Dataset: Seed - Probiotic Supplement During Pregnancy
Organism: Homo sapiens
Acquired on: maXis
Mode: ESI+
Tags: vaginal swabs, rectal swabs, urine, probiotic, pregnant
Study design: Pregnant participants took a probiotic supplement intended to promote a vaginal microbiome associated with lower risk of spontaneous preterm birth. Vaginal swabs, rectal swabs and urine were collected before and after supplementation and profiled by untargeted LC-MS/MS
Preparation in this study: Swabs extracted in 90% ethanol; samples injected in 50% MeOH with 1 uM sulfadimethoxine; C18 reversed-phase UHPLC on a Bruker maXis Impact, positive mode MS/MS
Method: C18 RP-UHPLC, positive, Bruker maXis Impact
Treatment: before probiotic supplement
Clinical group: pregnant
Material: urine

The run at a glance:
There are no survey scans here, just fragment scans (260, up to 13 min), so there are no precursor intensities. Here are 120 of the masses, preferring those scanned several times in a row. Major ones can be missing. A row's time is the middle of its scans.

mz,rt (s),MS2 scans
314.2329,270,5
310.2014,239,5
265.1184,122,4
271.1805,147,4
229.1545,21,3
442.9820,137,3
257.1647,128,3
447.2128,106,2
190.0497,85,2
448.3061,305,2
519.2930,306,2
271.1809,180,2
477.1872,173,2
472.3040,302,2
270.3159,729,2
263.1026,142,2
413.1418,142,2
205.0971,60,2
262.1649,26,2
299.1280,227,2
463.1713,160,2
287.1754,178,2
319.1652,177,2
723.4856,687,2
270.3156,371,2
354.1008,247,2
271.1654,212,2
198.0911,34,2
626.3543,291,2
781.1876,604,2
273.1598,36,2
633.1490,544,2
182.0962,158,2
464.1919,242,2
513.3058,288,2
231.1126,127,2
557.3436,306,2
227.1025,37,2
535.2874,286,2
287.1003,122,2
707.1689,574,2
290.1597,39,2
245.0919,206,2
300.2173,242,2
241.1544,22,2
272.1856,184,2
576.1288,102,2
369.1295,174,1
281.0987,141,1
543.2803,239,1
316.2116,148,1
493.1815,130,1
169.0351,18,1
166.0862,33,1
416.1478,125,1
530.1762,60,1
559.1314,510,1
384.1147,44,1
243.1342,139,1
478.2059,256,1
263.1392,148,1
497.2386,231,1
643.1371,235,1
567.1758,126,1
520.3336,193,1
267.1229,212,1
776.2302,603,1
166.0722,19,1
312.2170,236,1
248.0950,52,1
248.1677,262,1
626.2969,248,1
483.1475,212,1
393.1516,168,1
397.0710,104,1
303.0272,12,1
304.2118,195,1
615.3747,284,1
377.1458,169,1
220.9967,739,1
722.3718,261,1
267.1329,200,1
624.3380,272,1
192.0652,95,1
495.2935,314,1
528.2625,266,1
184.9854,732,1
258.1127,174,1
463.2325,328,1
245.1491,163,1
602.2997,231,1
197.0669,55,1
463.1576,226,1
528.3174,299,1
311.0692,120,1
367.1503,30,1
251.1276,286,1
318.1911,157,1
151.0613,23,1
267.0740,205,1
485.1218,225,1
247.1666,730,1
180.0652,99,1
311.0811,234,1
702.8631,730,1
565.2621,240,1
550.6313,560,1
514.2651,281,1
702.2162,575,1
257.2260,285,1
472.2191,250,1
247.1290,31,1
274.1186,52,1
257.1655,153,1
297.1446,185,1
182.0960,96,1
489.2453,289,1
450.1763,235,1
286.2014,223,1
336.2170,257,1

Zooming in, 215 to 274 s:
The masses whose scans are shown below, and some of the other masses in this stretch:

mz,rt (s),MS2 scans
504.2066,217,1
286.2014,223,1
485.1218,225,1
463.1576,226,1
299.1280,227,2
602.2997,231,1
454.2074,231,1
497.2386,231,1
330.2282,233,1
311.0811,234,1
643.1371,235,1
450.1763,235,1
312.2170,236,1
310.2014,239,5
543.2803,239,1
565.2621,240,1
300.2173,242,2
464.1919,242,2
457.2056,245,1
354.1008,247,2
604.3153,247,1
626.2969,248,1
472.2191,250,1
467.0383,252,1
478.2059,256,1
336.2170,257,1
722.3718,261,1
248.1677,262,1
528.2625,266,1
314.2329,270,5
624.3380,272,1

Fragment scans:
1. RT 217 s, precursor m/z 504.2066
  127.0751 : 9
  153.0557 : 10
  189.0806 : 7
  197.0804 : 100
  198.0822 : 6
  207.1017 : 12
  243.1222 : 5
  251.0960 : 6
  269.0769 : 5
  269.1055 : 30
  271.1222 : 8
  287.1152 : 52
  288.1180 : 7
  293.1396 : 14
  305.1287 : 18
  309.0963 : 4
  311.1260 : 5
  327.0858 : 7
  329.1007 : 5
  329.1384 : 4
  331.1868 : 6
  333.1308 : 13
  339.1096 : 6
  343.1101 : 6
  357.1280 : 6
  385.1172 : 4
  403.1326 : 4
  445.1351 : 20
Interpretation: Best ion formula, uncertain: C22H34NO12+.

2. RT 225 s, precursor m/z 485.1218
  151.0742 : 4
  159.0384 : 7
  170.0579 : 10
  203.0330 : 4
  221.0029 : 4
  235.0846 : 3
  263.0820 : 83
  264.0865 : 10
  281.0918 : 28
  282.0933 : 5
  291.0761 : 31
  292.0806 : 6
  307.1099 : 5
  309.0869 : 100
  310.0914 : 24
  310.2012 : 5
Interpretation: Likely formula C23H20N2O10 ([M+H]+, ion C23H21N2O10+). (p = 0.73).
Peak formulas, by exact mass: m/z 203.0330 C11H7O4+; m/z 281.0918 C16H13N2O3+; m/z 291.0761 C17H11N2O3+; m/z 309.0869 C17H13N2O4+
Possible structures for C23H20N2O10 [M+H]+ (probability): 0.13 O=C(OC1OC(C(=O)O)C(O)C(O)C1O)c1cc2c([nH]c3ccccc32)c(-c2ccc(CO)o2)n1 (in silico); 0.03 O=C(O)c1cc2c3ccccc3n(C3OC(C(=O)O)C(O)C(O)C3O)c2c(-c2ccc(CO)o2)n1 (in silico); 0.84 none of these

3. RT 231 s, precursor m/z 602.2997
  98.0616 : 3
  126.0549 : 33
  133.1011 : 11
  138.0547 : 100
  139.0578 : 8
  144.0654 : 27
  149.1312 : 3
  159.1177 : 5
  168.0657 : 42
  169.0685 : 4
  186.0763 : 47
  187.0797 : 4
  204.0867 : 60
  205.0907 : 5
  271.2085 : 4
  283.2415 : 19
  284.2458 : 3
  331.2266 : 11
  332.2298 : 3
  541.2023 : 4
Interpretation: Best ion formula, uncertain: C29H48NO10S+. (p = 0.61).
Peak formulas, by exact mass: m/z 126.0549 C6H8NO2+; m/z 133.1011 C10H13+; m/z 138.0547 C7H8NO2+; m/z 144.0654 C6H10NO3+; m/z 168.0657 C8H10NO3+; m/z 186.0763 C8H12NO4+; m/z 204.0867 C8H14NO5+; m/z 283.2415 C21H31+; m/z 331.2266 C21H31O3+

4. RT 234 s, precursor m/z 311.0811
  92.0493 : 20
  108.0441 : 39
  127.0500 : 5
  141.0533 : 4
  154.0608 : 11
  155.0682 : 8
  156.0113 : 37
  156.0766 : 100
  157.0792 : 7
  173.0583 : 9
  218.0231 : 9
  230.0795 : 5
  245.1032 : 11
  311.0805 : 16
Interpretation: Likely Sulfadimethoxine, COc1cc(NS(=O)(=O)c2ccc(N)cc2)nc(OC)n1 (C12H14N4O4S, [M+H]+). (p = 0.79). Likely class: Benzene and substituted derivatives.
Peak formulas, by exact mass: m/z 92.0493 C6H6N+; m/z 108.0441 C6H6NO+; m/z 127.0500 C5H7N2O2+; m/z 154.0608 C6H8N3O2+; m/z 156.0113 C6H6NO2S+; m/z 156.0766 C6H10N3O2+; m/z 218.0231 C6H8N3O4S+ (loss of C6H7N); m/z 245.1032 C12H13N4O2+ (loss of H2O2S); m/z 311.0805 C12H15N4O4S+ precursor
Possible structures for C12H14N4O4S [M+H]+ (probability): 0.79 Sulfadimethoxine, COc1cc(NS(=O)(=O)c2ccc(N)cc2)nc(OC)n1; 0.09 sulphamoprine, COc1cc(OC)nc(NS(=O)(=O)c2ccc(N)cc2)n1; 0.05 Sulfadoxine, COc1ncnc(NS(=O)(=O)c2ccc(N)cc2)c1OC; 0.07 none of these

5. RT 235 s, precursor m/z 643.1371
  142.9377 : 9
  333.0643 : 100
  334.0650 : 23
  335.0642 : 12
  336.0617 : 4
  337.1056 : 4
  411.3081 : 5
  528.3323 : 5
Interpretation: Appears at about the same time as scan 4, and the two masses fit one molecule, C12H14N4O4S, as [M+H]+ there and [2M+Na]+ here. The ion is then C24H28N8NaO8S2+.

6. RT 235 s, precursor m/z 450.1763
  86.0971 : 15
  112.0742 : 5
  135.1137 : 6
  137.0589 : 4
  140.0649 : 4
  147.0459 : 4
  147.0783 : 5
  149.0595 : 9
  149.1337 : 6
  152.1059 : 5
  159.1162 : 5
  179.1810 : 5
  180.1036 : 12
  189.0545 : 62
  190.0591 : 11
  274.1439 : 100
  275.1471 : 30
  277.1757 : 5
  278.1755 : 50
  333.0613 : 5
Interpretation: Likely formula C22H27NO9 ([M+H]+, ion C22H28NO9+). A better scan would help confirm this. (p = 0.90).
Peak formulas, by exact mass: m/z 86.0971 C5H12N+; m/z 137.0589 C8H9O2+; m/z 149.0595 C9H9O2+; m/z 152.1059 C9H14NO+; m/z 159.1162 C12H15+; m/z 189.0545 C11H9O3+; m/z 274.1439 C16H20NO3+; m/z 278.1755 C16H24NO3+
Possible structures for C22H27NO9 [M+H]+ (probability): 0.17 O=C(O)C1OC(Oc2cc(C=CC=CC(=O)N3CCCCC3)ccc2O)C(O)C(O)C1O; 0.06 O=C(O)C1OC(Oc2ccc(C=CC=CC(=O)N3CCCCC3)cc2O)C(O)C(O)C1O (in silico); 0.77 none of these

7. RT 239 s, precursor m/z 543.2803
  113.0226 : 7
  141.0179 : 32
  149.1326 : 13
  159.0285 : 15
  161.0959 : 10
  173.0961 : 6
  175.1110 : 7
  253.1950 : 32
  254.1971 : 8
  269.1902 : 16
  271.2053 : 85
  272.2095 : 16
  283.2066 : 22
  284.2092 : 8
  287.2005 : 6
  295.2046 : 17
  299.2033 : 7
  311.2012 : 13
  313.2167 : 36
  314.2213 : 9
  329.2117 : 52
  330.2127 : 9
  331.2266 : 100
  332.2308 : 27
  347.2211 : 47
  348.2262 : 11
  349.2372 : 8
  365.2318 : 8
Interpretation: Likely formula C27H42O11 ([M+H]+, ion C27H43O11+). (p = 0.93). Likely class: Steroids and steroid derivatives.
Peak formulas, by exact mass: m/z 113.0226 C5H5O3+; m/z 141.0179 C6H5O4+; m/z 149.1326 C11H17+; m/z 159.0285 C6H7O5+; m/z 161.0959 C11H13O+; m/z 173.0961 C12H13O+; m/z 175.1110 C12H15O+; m/z 253.1950 C19H25+; m/z 269.1902 C19H25O+; m/z 271.2053 C19H27O+; m/z 287.2005 C19H27O2+; m/z 295.2046 C21H27O+; m/z 313.2167 C21H29O2+; m/z 331.2266 C21H31O3+; m/z 347.2211 C21H31O4+; m/z 349.2372 C21H33O4+; m/z 365.2318 C21H33O5+
Possible structures for C27H42O11 [M+H]+ (probability): 0.23 CC12CCC(OC3OC(C(=O)O)C(O)C(O)C3O)CC1CCC1C2C(=O)CC2(C)C1CCC2(O)C(O)CO; 0.13 Cortolone-3-glucuronide, CC12CC(OC3OC(C(=O)O)C(O)C(O)C3O)CCC1CCC1C2C(=O)CC2(C)C1CCC2(O)C(O)CO; 0.05 CC12CCC(O)CC1CCC1C2C(O)CC2(C)C1CCC2(O)C(=O)COC1OC(C(=O)O)C(O)C(O)C1O; 0.59 none of these

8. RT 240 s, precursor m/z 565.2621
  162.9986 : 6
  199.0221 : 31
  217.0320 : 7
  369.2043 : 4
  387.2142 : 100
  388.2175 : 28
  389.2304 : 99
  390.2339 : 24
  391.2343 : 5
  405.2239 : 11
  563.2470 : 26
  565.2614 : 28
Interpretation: Elutes with scan 7, and together they fit one molecule, C27H42O11, as [M+H]+ there and [M+Na]+ here. The ion is then C27H42NaO11+.
Peak formulas, by exact mass: m/z 217.0320 C6H10NaO7+; m/z 405.2239 C21H34NaO6+; m/z 565.2614 C27H42NaO11+ precursor
Possible structures for C27H42O11 [M+Na]+ (probability): 0.46 Cortolone-3-glucuronide, CC12CC(OC3OC(C(=O)O)C(O)C(O)C3O)CCC1CCC1C2C(=O)CC2(C)C1CCC2(O)C(O)CO; 0.06 CC12CCC(O)CC1CCC1C2C(O)CC2(C)C1CCC2(O)C(=O)COC1OC(C(=O)O)C(O)C(O)C1O; 0.04 CC12CCC(OC3OC(C(=O)O)C(O)C(O)C3O)CC1CCC1C2C(O)CC2(C)C1CCC2(O)C(=O)CO; 0.44 none of these

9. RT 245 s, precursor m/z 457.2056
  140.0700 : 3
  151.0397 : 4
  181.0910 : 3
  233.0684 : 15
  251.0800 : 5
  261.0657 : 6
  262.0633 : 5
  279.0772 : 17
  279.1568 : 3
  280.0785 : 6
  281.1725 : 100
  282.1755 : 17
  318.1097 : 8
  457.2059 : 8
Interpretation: Reads as metal adduct ion. (p = 0.64)

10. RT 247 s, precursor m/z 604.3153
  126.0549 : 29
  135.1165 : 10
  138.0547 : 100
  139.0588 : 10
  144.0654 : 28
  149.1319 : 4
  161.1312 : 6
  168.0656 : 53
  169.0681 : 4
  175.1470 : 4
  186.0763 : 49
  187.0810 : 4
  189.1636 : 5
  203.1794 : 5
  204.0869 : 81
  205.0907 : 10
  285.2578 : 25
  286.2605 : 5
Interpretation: By mass alone: 168.0656 C8H10NO3+, 144.0654 C6H10NO3+, 138.0547 C7H8NO2+, 135.1165 C10H15+, 126.0549 C6H8NO2+. Ranked ion formulas (unconfirmed): C29H50NO10S+, score 0.40.

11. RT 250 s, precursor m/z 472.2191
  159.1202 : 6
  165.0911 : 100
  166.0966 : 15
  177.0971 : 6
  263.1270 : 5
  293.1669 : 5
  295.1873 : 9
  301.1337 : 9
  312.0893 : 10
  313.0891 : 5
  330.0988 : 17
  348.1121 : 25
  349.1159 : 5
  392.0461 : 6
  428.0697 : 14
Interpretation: [M+NH4]+ of C22H30O10; a weak lead is alpha-CEHC glucuronide, Cc1c(C)c2c(c(C)c1OC1OC(C(=O)O)C(O)C(O)C1O)CCC(C)(CCC(=O)O)O2 or something close to it. A better scan would help confirm this. (p = 0.56).
Peak formulas, by exact mass: m/z 165.0911 C10H13O2+; m/z 263.1270 C15H19O4+
Possible structures for C22H30O10 [M+NH4]+ (probability): 0.11 alpha-CEHC glucuronide, Cc1c(C)c2c(c(C)c1OC1OC(C(=O)O)C(O)C(O)C1O)CCC(C)(CCC(=O)O)O2; 0.89 none of these

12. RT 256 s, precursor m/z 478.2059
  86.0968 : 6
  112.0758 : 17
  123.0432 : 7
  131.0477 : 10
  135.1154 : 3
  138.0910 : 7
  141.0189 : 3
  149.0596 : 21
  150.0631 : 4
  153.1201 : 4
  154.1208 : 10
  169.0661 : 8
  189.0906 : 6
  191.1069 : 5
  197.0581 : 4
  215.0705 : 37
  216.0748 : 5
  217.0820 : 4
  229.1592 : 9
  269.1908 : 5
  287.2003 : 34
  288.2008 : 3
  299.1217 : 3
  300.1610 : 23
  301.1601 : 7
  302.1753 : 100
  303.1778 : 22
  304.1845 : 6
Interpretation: Likely formula C24H31NO9 ([M+H]+, ion C24H32NO9+). A better scan would help confirm this. (p = 0.76).
Peak formulas, by exact mass: m/z 86.0968 C5H12N+; m/z 112.0758 C6H10NO+; m/z 123.0432 C7H7O2+; m/z 138.0910 C8H12NO+; m/z 149.0596 C9H9O2+; m/z 189.0906 C12H13O2+; m/z 191.1069 C12H15O2+; m/z 215.0705 C13H11O3+; m/z 287.2003 C19H27O2+; m/z 302.1753 C18H24NO3+

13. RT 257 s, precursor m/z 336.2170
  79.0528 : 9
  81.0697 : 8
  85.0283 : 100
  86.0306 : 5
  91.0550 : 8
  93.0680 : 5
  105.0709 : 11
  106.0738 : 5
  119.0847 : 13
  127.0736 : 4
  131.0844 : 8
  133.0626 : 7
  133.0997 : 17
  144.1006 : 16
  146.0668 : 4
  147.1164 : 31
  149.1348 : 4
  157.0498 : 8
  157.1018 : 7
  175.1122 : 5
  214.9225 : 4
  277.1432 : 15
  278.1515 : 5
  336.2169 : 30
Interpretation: Likely formula C19H29NO4 ([M+H]+, ion C19H30NO4+). A better scan would help confirm this. (p = 0.77).
Peak formulas, by exact mass: m/z 81.0697 C6H9+; m/z 85.0283 C4H5O2+; m/z 91.0550 C7H7+; m/z 119.0847 C9H11+; m/z 131.0844 C10H11+; m/z 144.1006 C7H14NO2+; m/z 147.1164 C11H15+; m/z 157.0498 C7H9O4+; m/z 175.1122 C12H15O+; m/z 277.1432 C16H21O4+ (loss of C3H9N); m/z 336.2169 C19H30NO4+ precursor

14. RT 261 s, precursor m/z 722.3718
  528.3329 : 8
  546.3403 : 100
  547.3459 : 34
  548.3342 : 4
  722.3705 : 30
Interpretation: Likely formula C35H57NO13 ([M+Na]+, ion C35H57NNaO13+). This ion alone may not settle the call. (p = 0.85)

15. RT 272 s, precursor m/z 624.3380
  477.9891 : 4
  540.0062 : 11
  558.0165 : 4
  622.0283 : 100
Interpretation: Best ion formula, uncertain: C32H50NO11+. This ion alone may not settle the call. Much of the strong signal is not assigned to this ion.

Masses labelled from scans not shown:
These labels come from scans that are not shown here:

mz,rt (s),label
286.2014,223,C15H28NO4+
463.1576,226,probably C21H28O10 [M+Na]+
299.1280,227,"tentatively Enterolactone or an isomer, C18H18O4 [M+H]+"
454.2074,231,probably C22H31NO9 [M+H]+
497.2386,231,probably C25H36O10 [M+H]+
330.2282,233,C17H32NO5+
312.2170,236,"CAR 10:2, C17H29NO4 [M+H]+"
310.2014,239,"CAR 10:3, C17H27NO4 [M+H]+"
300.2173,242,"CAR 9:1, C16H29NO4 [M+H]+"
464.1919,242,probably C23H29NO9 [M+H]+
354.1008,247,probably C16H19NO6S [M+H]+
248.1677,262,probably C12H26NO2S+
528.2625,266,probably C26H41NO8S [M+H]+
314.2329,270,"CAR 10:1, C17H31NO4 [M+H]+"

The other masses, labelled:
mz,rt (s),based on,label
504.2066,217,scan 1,tentatively C22H34NO12+
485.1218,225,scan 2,probably C23H20N2O10 [M+H]+
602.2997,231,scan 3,tentatively C29H48NO10S+
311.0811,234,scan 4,"likely Sulfadimethoxine, C12H14N4O4S [M+H]+, often an added standard"
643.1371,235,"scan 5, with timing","probably [2M+Na]+ of the molecule that gives 311.0811 (likely Sulfadimethoxine), often an added standard"
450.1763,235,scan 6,probably C22H27NO9 [M+H]+
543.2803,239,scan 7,probably C27H42O11 [M+H]+
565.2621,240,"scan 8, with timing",probably [M+Na]+ of the molecule that gives 543.2803 (C27H42O11)
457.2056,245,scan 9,probably a metal adduct ion
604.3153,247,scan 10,unassigned
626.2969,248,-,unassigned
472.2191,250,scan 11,"tentatively alpha-CEHC glucuronide or an isomer, C22H30O10 [M+NH4]+"
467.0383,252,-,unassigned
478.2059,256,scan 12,probably C24H31NO9 [M+H]+
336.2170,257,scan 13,probably C19H29NO4 [M+H]+
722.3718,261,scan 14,probably C35H57NO13 [M+Na]+
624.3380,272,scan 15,tentatively C32H50NO11+ (the spectrum may be mixed)

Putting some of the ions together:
- At 234 s, 2 masses probably come from one molecule, likely Sulfadimethoxine (C12H14N4O4S), often an added standard: 311.0811 [M+H]+ and 643.1371 [2M+Na]+.
- At 239 s, 2 masses probably come from one molecule, C27H42O11: 543.2803 [M+H]+ and 565.2621 [M+Na]+.